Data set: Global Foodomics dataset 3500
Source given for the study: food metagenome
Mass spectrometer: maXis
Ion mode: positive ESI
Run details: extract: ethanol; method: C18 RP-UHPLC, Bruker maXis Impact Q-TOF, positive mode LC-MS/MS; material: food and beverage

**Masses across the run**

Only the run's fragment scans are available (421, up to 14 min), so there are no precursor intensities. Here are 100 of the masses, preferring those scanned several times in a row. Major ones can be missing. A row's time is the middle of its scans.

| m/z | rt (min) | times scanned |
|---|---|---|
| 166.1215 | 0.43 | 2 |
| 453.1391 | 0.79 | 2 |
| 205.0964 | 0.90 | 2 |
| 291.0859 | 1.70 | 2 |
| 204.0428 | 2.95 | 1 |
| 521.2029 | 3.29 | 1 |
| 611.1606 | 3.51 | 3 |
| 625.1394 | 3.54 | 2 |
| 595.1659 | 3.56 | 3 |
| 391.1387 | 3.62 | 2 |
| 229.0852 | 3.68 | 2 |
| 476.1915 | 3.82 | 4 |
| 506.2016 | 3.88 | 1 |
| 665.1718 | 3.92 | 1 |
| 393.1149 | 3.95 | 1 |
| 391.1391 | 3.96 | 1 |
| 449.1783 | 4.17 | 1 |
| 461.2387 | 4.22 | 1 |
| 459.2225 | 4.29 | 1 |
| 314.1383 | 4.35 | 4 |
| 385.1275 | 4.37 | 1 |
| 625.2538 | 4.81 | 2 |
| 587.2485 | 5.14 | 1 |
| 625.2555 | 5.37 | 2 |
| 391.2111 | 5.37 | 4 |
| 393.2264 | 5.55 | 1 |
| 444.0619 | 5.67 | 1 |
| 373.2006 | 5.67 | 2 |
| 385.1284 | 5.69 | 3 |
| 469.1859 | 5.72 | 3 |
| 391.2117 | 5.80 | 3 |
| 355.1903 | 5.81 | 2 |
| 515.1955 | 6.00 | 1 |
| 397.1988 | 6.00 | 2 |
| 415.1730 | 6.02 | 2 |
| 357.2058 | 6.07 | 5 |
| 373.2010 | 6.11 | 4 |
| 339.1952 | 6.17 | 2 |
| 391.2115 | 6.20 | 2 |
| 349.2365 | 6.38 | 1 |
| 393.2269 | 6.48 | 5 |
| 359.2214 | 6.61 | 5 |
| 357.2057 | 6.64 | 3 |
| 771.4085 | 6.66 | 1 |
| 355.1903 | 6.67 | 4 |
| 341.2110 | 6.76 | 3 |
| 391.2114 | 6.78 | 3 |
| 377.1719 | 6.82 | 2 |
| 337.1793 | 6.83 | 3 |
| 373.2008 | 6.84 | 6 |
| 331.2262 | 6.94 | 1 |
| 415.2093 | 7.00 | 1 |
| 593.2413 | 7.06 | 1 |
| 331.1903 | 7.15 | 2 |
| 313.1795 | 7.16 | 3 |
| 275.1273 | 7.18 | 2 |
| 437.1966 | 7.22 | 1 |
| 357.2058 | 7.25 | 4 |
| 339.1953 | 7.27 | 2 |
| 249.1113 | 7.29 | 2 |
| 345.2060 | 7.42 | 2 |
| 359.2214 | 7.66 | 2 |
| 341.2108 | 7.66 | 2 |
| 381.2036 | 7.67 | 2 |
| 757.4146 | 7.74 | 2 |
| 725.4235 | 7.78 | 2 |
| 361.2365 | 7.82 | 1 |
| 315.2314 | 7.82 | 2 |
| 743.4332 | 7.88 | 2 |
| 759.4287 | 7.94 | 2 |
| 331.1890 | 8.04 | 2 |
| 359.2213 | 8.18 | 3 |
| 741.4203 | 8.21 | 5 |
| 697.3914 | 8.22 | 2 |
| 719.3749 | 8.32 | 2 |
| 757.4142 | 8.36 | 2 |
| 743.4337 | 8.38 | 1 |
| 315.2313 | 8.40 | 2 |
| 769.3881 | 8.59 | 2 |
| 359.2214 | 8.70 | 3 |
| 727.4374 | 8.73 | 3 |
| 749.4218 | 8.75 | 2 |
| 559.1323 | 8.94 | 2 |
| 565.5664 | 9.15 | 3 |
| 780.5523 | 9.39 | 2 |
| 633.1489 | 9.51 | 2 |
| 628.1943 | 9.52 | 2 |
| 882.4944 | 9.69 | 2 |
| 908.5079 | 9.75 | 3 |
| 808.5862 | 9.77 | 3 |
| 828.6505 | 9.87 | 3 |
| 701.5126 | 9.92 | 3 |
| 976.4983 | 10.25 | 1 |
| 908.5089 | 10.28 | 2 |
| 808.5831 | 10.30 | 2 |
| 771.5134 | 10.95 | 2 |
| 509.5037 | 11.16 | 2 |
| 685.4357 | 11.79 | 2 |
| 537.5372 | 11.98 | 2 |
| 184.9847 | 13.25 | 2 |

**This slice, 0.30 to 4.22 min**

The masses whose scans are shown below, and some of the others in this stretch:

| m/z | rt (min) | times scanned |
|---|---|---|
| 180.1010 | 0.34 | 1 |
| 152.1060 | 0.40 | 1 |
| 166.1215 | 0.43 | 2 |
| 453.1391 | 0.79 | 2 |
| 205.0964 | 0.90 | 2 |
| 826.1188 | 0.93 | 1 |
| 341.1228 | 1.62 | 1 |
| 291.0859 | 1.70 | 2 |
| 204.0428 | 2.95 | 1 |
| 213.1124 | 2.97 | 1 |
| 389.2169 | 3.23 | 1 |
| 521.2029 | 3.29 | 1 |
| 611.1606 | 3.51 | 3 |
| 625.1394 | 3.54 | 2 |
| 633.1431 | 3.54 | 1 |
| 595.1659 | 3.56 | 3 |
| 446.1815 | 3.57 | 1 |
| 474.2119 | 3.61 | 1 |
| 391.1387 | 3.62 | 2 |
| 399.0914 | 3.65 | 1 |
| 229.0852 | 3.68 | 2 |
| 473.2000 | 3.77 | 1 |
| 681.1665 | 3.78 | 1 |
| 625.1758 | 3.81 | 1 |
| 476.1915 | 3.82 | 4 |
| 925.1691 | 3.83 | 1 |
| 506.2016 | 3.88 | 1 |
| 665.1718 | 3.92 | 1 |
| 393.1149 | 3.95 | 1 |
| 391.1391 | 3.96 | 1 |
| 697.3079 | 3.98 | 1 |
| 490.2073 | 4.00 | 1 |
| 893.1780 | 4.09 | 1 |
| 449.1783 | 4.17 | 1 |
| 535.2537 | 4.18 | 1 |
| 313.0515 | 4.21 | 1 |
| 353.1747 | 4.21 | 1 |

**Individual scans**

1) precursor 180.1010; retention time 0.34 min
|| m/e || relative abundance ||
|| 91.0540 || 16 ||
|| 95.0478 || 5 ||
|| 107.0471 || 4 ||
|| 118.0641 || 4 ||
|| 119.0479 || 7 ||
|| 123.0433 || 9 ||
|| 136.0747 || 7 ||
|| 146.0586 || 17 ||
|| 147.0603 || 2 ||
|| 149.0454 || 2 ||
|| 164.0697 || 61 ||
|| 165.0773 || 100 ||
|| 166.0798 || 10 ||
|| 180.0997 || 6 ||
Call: Composition C10H14NO2+; not identified further.
Chance of each structure for C10H13NO2 [M+H]+:
2-[4-(dimethylamino)phenyl]acetic acid, CN(C)c1ccc(CC(=O)O)cc1: 10%
not listed: 90%
Fragment ions:
91.0540 = C7H7+
95.0478 = C6H7O+
119.0479 = C8H7O+
123.0433 = C7H7O2+
136.0747 = C8H10NO+
146.0586 = C9H8NO+
164.0697 = C9H10NO2+
165.0773 = C9H11NO2+•
180.0997 = precursor

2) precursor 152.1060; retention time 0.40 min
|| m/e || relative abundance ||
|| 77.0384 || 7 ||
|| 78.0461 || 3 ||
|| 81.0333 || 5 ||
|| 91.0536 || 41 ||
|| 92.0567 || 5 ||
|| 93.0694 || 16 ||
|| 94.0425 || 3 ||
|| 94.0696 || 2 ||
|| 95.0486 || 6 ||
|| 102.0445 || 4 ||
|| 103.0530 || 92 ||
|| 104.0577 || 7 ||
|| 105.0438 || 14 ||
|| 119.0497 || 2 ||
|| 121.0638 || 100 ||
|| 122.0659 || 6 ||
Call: C9H13NO, seen as [M+H]+. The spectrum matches N-Methyltyramine, CNCCc1ccc(O)cc1 (MSI level 2). Compound class: Benzenoids / Benzene and substituted derivatives.
Fragment ions:
77.0384 = C6H5+ phenyl
91.0536 = C7H7+ benzyl/tropylium
93.0694 = C7H9+
95.0486 = C6H7O+
103.0530 = C8H7+
121.0638 = C8H9O+

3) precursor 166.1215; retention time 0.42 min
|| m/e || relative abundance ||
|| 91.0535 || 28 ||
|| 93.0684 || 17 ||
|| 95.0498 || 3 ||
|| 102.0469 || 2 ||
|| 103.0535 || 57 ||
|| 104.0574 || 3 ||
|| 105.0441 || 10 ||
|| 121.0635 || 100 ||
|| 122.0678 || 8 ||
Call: Composition C10H16NO+; not identified further.
Fragment ions:
91.0535 = C7H7+
93.0684 = C7H9+
103.0535 = C8H7+
121.0635 = C8H9O+

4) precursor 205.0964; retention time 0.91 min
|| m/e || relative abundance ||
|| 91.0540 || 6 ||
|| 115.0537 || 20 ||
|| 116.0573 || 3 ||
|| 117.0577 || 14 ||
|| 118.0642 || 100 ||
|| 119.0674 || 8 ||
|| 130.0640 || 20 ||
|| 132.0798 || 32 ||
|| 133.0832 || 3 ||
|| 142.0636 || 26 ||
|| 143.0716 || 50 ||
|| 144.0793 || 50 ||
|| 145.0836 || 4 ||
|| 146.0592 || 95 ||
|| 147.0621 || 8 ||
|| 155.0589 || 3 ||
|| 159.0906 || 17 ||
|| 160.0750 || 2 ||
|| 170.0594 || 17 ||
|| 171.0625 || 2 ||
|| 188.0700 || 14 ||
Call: Level 2: Tryptophan | C11H12N2O2 | [M+H]+ | NC(Cc1c[nH]c2ccccc12)C(=O)O. Compound class: Indoles and derivatives.
Fragment ions:
91.0540 = C7H7+
115.0537 = C9H7+
117.0577 = C8H7N+•
118.0642 = C8H8N+
130.0640 = C9H8N+ indolylmethyl (quinolinium)
132.0798 = C9H10N+
142.0636 = C10H8N+
143.0716 = C10H9N+•
144.0793 = C10H10N+
146.0592 = C9H8NO+
159.0906 = C10H11N2+ tryptophan immonium
170.0594 = C11H8NO+
188.0700 = C11H10NO2+

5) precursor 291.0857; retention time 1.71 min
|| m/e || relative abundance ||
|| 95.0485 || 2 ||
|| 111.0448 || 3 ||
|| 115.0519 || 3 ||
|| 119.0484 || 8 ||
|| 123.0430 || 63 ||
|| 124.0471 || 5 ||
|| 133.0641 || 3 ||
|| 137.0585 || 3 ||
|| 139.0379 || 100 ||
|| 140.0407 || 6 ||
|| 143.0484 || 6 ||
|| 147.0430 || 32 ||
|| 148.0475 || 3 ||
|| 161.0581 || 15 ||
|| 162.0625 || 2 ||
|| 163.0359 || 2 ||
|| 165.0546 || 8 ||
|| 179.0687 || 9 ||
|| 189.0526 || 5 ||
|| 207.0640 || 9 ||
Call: Putatively epicatechin (C15H14O6, [M+H]+): Oc1cc(O)c2c(c1)OC(c1ccc(O)c(O)c1)C(O)C2 Could also be 3`,4,4`,5,7-Pentahydroxyflavan (Oc1cc(O)c2c(c1)OC(c1ccc(O)c(O)c1)CC2O). Class: Phenylpropanoids and polyketides / Flavonoids.
Fragment ions:
119.0484 = C8H7O+
123.0430 = C7H7O2+
133.0641 = C9H9O+
139.0379 = C7H7O3+
143.0484 = C10H7O+
147.0430 = C9H7O2+
161.0581 = C10H9O2+
165.0546 = C9H9O3+
179.0687 = C10H11O3+
189.0526 = C11H9O3+
207.0640 = C11H11O4+

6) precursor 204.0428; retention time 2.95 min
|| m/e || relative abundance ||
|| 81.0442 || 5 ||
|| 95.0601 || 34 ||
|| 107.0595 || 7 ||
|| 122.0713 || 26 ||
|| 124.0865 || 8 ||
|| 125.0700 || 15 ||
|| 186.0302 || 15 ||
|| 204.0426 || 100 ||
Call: Likely formula C6H9N3O3S ([M+H]+, ion C6H10N3O3S+).
Fragment ions:
81.0442 = C4H5N2+
95.0601 = C5H7N2+
107.0595 = C6H7N2+
122.0713 = C6H8N3+
124.0865 = C6H10N3+
125.0700 = C6H9N2O+
204.0426 = precursor

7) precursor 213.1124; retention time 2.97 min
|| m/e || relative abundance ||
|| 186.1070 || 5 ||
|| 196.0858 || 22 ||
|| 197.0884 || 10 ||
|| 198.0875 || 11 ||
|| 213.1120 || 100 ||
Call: Likely formula C12H12N4 ([M+H]+, ion C12H13N4+).
Chance of each structure for C12H12N4 [M+H]+:
Cc1cc2ncccc2c2nc(N)n(C)c12: 46%
not listed: 54%
Fragment ions:
196.0858 = C12H10N3+
198.0875 = C11H10N4+•
213.1120 = precursor

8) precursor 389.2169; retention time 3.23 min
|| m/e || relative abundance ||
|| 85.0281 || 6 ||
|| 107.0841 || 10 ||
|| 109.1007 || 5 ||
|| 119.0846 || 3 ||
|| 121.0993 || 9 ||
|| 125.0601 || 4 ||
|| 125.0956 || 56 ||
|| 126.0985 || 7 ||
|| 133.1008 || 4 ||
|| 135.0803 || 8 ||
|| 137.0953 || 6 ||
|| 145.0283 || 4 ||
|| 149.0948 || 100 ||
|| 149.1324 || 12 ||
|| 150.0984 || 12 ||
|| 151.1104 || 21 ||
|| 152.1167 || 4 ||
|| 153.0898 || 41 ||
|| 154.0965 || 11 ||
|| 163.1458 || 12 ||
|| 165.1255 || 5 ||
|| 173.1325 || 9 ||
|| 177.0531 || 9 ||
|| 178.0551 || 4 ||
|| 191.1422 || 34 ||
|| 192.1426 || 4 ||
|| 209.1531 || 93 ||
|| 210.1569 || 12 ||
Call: Likely formula C19H32O8 ([M+H]+, ion C19H33O8+). Class: Fatty Acyls.
Fragment ions:
85.0281 = C4H5O2+
107.0841 = C8H11+
109.1007 = C8H13+
121.0993 = C9H13+
125.0601 = C7H9O2+
125.0956 = C8H13O+
133.1008 = C10H13+
135.0803 = C9H11O+
137.0953 = C9H13O+
145.0283 = C9H5O2+
149.0948 = C10H13O+
149.1324 = C11H17+
151.1104 = C10H15O+
153.0898 = C9H13O2+
165.1255 = C11H17O+
173.1325 = C13H17+
177.0531 = C10H9O3+
191.1422 = C13H19O+
209.1531 = C13H21O2+

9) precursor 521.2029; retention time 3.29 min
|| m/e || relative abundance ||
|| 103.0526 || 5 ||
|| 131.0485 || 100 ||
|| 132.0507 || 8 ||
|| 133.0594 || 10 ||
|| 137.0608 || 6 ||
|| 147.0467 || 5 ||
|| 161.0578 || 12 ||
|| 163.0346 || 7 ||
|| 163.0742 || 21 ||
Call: Composition C26H33O11+; not identified further.
Fragment ions:
103.0526 = C8H7+
131.0485 = C9H7O+
161.0578 = C10H9O2+
163.0742 = C10H11O2+

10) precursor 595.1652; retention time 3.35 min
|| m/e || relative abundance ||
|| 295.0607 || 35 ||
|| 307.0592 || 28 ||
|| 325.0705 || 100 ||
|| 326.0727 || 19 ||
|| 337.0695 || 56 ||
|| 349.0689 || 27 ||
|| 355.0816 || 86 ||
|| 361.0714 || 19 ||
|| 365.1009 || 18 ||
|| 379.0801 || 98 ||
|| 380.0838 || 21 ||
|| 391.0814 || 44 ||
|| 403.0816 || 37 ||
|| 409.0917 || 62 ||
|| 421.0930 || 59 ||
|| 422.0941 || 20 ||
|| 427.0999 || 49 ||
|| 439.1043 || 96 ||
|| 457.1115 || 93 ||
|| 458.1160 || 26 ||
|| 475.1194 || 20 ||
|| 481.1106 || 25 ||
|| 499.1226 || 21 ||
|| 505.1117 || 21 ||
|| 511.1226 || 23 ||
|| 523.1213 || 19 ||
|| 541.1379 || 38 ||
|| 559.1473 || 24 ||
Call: [M+H]+, C27H30O15, O=c1cc(-c2ccc(O)cc2)oc2c(C3OC(CO)C(O)C(O)C3O)c(O)c(C3OC(CO)C(O)C(O)C3O)c(O)c12, Vicenin 2 [level 2] Could also be 5,7-dihydroxy-3-(4-hydroxyphenyl)-6,8-bis[3,4,5-trihydroxy-6-(hydroxymethyl)oxan-2-yl]chromen-4-one (O=c1c(-c2ccc(O)cc2)coc2c(C3OC(CO)C(O)C(O)C3O)c(O)c(C3OC(CO)C(O)C(O)C3O)c(O)c12). Class: Flavonoids.
Fragment ions:
307.0592 = C18H11O5+
325.0705 = C18H13O6+
337.0695 = C19H13O6+
355.0816 = C19H15O7+
365.1009 = C21H17O6+
403.0816 = C16H19O12+
421.0930 = C16H21O13+
427.0999 = C22H19O9+
439.1043 = C16H23O14+
457.1115 = C23H21O10+
475.1194 = C23H23O11+
481.1106 = C25H21O10+
499.1226 = C25H23O11+
511.1226 = C26H23O11+
523.1213 = C27H23O11+

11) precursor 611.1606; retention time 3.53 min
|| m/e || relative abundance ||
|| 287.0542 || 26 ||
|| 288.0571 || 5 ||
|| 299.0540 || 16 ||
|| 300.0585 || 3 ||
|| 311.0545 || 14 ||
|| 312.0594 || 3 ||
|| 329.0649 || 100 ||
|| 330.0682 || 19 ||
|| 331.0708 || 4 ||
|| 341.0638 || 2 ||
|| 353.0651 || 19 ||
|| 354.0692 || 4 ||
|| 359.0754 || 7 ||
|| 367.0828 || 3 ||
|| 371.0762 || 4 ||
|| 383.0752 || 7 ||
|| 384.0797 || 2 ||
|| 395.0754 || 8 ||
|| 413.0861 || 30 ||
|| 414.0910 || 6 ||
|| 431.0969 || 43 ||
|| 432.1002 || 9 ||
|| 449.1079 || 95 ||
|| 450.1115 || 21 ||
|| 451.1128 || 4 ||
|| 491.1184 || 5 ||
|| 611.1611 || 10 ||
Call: Level 2: C27H30O16 | [M+H]+ | O=c1cc(-c2ccc(O)c(O)c2)oc2c(C3OC(CO)C(O)C(O)C3OC3OC(CO)C(O)C(O)C3O)c(O)cc(O)c12 Ambiguous: Meloside L (O=c1cc(-c2ccc(O)c(O)c2)oc2cc(O)c(C3OC(CO)C(O)C(O)C3OC3OC(CO)C(O)C(O)C3O)c(O)c12) fits too. Compound class: Phenylpropanoids and polyketides / Flavonoids.
Fragment ions:
287.0542 = C15H11O6+
299.0540 = C16H11O6+
311.0545 = C17H11O6+
329.0649 = C17H13O7+
353.0651 = C19H13O7+
359.0754 = C18H15O8+
367.0828 = C13H19O12+
383.0752 = C20H15O8+
413.0861 = C21H17O9+
431.0969 = C21H19O10+
449.1079 = C21H21O11+
491.1184 = C23H23O12+
611.1611 = precursor

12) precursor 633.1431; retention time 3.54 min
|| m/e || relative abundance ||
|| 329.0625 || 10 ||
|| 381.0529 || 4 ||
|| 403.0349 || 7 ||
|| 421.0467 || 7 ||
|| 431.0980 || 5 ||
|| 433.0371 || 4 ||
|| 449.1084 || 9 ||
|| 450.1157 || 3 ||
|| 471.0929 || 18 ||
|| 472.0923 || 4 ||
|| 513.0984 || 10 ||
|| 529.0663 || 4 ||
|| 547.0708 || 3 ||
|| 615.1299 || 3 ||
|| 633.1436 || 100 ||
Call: Appears at about the same time as scan 11, and the two masses fit one molecule, C27H30O16, as [M+H]+ there and [M+Na]+ here. That would make the ion C27H30NaO16+.

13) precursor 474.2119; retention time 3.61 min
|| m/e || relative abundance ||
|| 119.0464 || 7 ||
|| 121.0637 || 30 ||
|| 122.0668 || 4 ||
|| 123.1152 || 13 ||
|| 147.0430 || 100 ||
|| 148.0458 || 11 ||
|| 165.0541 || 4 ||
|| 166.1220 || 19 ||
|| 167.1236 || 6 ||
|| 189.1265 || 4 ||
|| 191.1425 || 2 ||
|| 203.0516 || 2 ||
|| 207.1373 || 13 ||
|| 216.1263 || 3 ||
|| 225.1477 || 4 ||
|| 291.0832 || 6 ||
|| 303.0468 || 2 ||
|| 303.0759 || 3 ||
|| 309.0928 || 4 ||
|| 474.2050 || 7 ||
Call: Likely formula C25H31NO8 ([M+H]+, ion C25H32NO8+). Class: Cinnamic acids and derivatives.
Chance of each structure for C25H31NO8 [M+H]+:
CN(C)CCc1ccc(OC2OC(COC(=O)C=Cc3ccc(O)cc3)C(O)C(O)C2O)cc1 (in silico): 19%
not listed: 81%
Fragment ions:
121.0637 = C8H9O+
123.1152 = C9H15+
147.0430 = C9H7O2+
165.0541 = C9H9O3+
166.1220 = C10H16NO+
207.1373 = C13H19O2+
291.0832 = C15H15O6+
474.2050 = precursor

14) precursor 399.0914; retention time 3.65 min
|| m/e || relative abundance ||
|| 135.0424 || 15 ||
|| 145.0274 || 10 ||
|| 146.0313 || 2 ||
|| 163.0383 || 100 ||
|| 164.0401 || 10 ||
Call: Likely formula C17H18O11 ([M+H]+, ion C17H19O11+).
Chance of each structure for C17H18O11 [M+H]+:
O=C(C=Cc1ccc(O)c(O)c1)OC1C(O)C2OC(C(=O)O)(OC2CO)C1O: 7%
O=C(C=Cc1ccc(O)c(O)c1)OC1C(O)C2OC(C(=O)O)(OCC2O)C1O: 3%
not listed: 90%
Fragment ions:
135.0424 = C8H7O2+
145.0274 = C9H5O2+
163.0383 = C9H7O3+

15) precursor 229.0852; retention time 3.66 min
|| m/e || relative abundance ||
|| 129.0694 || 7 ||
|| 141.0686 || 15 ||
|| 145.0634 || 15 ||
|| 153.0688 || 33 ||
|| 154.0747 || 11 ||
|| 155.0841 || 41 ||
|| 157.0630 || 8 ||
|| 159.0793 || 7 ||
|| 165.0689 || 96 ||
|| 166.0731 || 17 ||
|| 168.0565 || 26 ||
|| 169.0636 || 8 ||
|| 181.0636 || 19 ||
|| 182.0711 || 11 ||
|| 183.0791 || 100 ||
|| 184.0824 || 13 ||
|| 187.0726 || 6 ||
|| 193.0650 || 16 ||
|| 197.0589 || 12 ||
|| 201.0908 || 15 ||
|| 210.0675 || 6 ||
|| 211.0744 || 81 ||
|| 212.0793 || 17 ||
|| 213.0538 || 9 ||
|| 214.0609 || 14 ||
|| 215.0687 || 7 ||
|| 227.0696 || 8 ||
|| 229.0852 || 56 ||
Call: Composition C14H13O3+; not identified further.
Fragment ions:
129.0694 = C10H9+
141.0686 = C11H9+
145.0634 = C10H9O+
153.0688 = C12H9+
155.0841 = C12H11+
157.0630 = C11H9O+
159.0793 = C11H11O+
165.0689 = C13H9+
168.0565 = C12H8O+•
169.0636 = C12H9O+
181.0636 = C13H9O+
182.0711 = C13H10O+•
183.0791 = C13H11O+
193.0650 = C14H9O+
197.0589 = C13H9O2+
201.0908 = C13H13O2+
211.0744 = C14H11O2+
213.0538 = C13H9O3+
214.0609 = C13H10O3+•
215.0687 = C13H11O3+
229.0852 = precursor

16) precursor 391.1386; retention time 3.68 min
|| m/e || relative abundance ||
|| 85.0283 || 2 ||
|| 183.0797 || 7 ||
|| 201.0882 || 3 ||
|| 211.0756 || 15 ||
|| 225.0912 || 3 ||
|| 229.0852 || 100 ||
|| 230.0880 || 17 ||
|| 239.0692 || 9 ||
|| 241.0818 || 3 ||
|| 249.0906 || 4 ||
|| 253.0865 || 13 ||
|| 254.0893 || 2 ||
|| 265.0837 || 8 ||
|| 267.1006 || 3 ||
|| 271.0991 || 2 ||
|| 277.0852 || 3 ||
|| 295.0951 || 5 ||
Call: Likely formula C20H22O8 ([M+H]+, ion C20H23O8+).
Fragment ions:
183.0797 = C13H11O+
211.0756 = C14H11O2+
229.0852 = C14H13O3+
239.0692 = C15H11O3+
265.0837 = C17H13O3+
295.0951 = C18H15O4+

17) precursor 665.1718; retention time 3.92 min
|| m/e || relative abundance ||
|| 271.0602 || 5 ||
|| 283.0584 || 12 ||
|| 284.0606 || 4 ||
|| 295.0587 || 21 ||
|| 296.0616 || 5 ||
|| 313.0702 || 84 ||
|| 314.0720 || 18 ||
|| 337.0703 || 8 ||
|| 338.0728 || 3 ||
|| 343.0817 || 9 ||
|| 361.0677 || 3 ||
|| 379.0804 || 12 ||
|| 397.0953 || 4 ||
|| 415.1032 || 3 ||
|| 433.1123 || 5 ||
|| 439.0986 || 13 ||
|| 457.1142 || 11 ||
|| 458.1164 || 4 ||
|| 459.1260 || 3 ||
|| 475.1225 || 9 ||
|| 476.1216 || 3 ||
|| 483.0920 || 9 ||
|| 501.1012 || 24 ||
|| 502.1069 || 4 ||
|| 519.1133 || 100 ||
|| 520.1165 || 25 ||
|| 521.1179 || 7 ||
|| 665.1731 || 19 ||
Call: Level 3: related to the [M+H]+ ion of Vitexin-2''-O-rhamnoside, CC1OC(OC2C(c3c(O)cc(O)c4c(=O)cc(-c5ccc(O)cc5)oc34)OC(CO)C(O)C2O)C(O)C(O)C1O, with +C3H2O3 (+86.0004 Da). So [M+H]+ of C30H32O17. The formula is firmer than the structure.
Fragment ions:
271.0602 = C15H11O5+
283.0584 = C16H11O5+
295.0587 = C17H11O5+
313.0702 = C17H13O6+
337.0703 = C19H13O6+
343.0817 = C18H15O7+
379.0804 = C21H15O7+
397.0953 = C14H21O13+
415.1032 = C14H23O14+
433.1123 = C21H21O10+
501.1012 = C24H21O12+
519.1133 = C24H23O13+
665.1731 = precursor

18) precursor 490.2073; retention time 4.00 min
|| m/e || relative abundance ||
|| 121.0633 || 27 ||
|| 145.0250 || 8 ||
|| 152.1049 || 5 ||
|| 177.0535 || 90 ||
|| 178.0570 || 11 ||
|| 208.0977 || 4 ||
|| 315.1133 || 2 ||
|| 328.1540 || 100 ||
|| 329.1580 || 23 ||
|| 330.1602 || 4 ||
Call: Likely formula C25H31NO9 ([M+H]+, ion C25H32NO9+).
Fragment ions:
121.0633 = C8H9O+
152.1049 = C9H14NO+
177.0535 = C10H9O3+
328.1540 = C19H22NO4+

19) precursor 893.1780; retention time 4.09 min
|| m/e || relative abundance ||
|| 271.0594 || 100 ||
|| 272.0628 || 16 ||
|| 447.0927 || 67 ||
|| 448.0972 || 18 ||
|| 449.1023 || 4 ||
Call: Composition C42H37O22+; not identified further.
Fragment ions:
271.0594 = C15H11O5+

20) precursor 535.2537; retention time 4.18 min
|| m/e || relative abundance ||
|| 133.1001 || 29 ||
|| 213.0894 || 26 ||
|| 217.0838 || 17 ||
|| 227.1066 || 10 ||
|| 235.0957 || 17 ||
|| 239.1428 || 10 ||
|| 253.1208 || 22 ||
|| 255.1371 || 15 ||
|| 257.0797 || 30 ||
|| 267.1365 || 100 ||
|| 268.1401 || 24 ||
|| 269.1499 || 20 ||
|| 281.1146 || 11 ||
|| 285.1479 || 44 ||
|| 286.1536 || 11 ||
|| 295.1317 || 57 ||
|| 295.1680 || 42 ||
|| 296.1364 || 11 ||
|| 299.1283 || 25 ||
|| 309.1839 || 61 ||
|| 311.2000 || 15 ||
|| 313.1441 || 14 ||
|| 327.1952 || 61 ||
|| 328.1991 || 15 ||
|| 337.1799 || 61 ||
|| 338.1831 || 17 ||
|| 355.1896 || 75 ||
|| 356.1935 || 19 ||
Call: Tentative composition C28H39O10+.
Fragment ions:
133.1001 = C10H13+
213.0894 = C14H13O2+
217.0838 = C13H13O3+
227.1066 = C15H15O2+
235.0957 = C13H15O4+
239.1428 = C17H19O+
253.1208 = C17H17O2+
255.1371 = C17H19O2+
257.0797 = C15H13O4+
267.1365 = C18H19O2+
269.1499 = C18H21O2+
281.1146 = C18H17O3+
285.1479 = C18H21O3+
295.1317 = C19H19O3+
295.1680 = C20H23O2+
299.1283 = C18H19O4+
309.1839 = C21H25O2+
311.2000 = C21H27O2+
327.1952 = C21H27O3+
337.1799 = C22H25O3+
355.1896 = C22H27O4+

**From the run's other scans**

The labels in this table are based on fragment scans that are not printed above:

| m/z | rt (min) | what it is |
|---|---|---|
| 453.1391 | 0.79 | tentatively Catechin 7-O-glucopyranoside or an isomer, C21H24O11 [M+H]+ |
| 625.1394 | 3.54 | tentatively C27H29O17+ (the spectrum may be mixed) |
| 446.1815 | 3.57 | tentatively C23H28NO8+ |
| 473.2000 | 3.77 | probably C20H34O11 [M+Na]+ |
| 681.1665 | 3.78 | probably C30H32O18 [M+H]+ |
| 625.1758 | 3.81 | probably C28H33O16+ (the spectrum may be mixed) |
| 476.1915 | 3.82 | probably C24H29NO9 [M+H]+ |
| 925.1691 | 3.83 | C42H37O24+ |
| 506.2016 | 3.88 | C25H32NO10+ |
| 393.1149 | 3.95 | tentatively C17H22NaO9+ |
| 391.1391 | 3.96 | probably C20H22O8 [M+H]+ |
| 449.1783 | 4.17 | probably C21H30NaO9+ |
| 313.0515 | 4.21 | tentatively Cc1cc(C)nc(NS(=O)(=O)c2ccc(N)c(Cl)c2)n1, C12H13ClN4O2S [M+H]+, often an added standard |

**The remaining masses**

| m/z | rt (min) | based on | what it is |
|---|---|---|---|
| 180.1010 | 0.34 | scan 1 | C10H14NO2+ |
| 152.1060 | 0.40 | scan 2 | putatively N-Methyltyramine, C9H13NO [M+H]+ |
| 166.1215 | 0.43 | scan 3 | C10H16NO+ |
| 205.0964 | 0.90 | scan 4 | putatively Tryptophan, C11H12N2O2 [M+H]+ |
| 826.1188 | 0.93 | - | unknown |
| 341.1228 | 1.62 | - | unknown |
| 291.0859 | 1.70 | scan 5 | putatively epicatechin or an isomer, C15H14O6 [M+H]+ |
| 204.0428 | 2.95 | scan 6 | probably C6H9N3O3S [M+H]+ |
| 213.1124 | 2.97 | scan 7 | probably C12H12N4 [M+H]+ |
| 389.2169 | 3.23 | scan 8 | probably C19H32O8 [M+H]+ |
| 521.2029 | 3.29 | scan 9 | C26H33O11+ |
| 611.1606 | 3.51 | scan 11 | putatively O=c1cc(-c2ccc(O)c(O)c2)oc2c(C3OC(CO)C(O)C(O)C3OC3OC(CO)C(O)C(O)C3O)c(O)cc(O)c12 or an isomer, C27H30O16 [M+H]+ |
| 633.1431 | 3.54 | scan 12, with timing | probably [M+Na]+ of the molecule that gives 611.1606 (C27H30O16) |
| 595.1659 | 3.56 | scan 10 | putatively Vicenin 2 or an isomer, C27H30O15 [M+H]+ |
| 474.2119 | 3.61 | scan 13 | probably C25H31NO8 [M+H]+ |
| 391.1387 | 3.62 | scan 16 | probably C20H22O8 [M+H]+ |
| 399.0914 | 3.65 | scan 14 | probably C17H18O11 [M+H]+ |
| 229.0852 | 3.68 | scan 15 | C14H13O3+ |
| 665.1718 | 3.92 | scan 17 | probably C30H32O17 [M+H]+ |
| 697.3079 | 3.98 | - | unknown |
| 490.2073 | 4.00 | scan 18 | probably C25H31NO9 [M+H]+ |
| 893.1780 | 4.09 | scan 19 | C42H37O22+ |
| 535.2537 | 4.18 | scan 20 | tentatively C28H39O10+ |
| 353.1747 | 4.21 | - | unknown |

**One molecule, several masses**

- At 3.51 min, 2 masses probably come from one molecule, putatively O=c1cc(-c2ccc(O)c(O)c2)oc2c(C3OC(CO)C(O)C(O)C3OC3OC(CO)C(O)C(O)C3O)c(O)cc(O)c12 or an isomer (C27H30O16): 611.1606 [M+H]+ and 633.1431 [M+Na]+.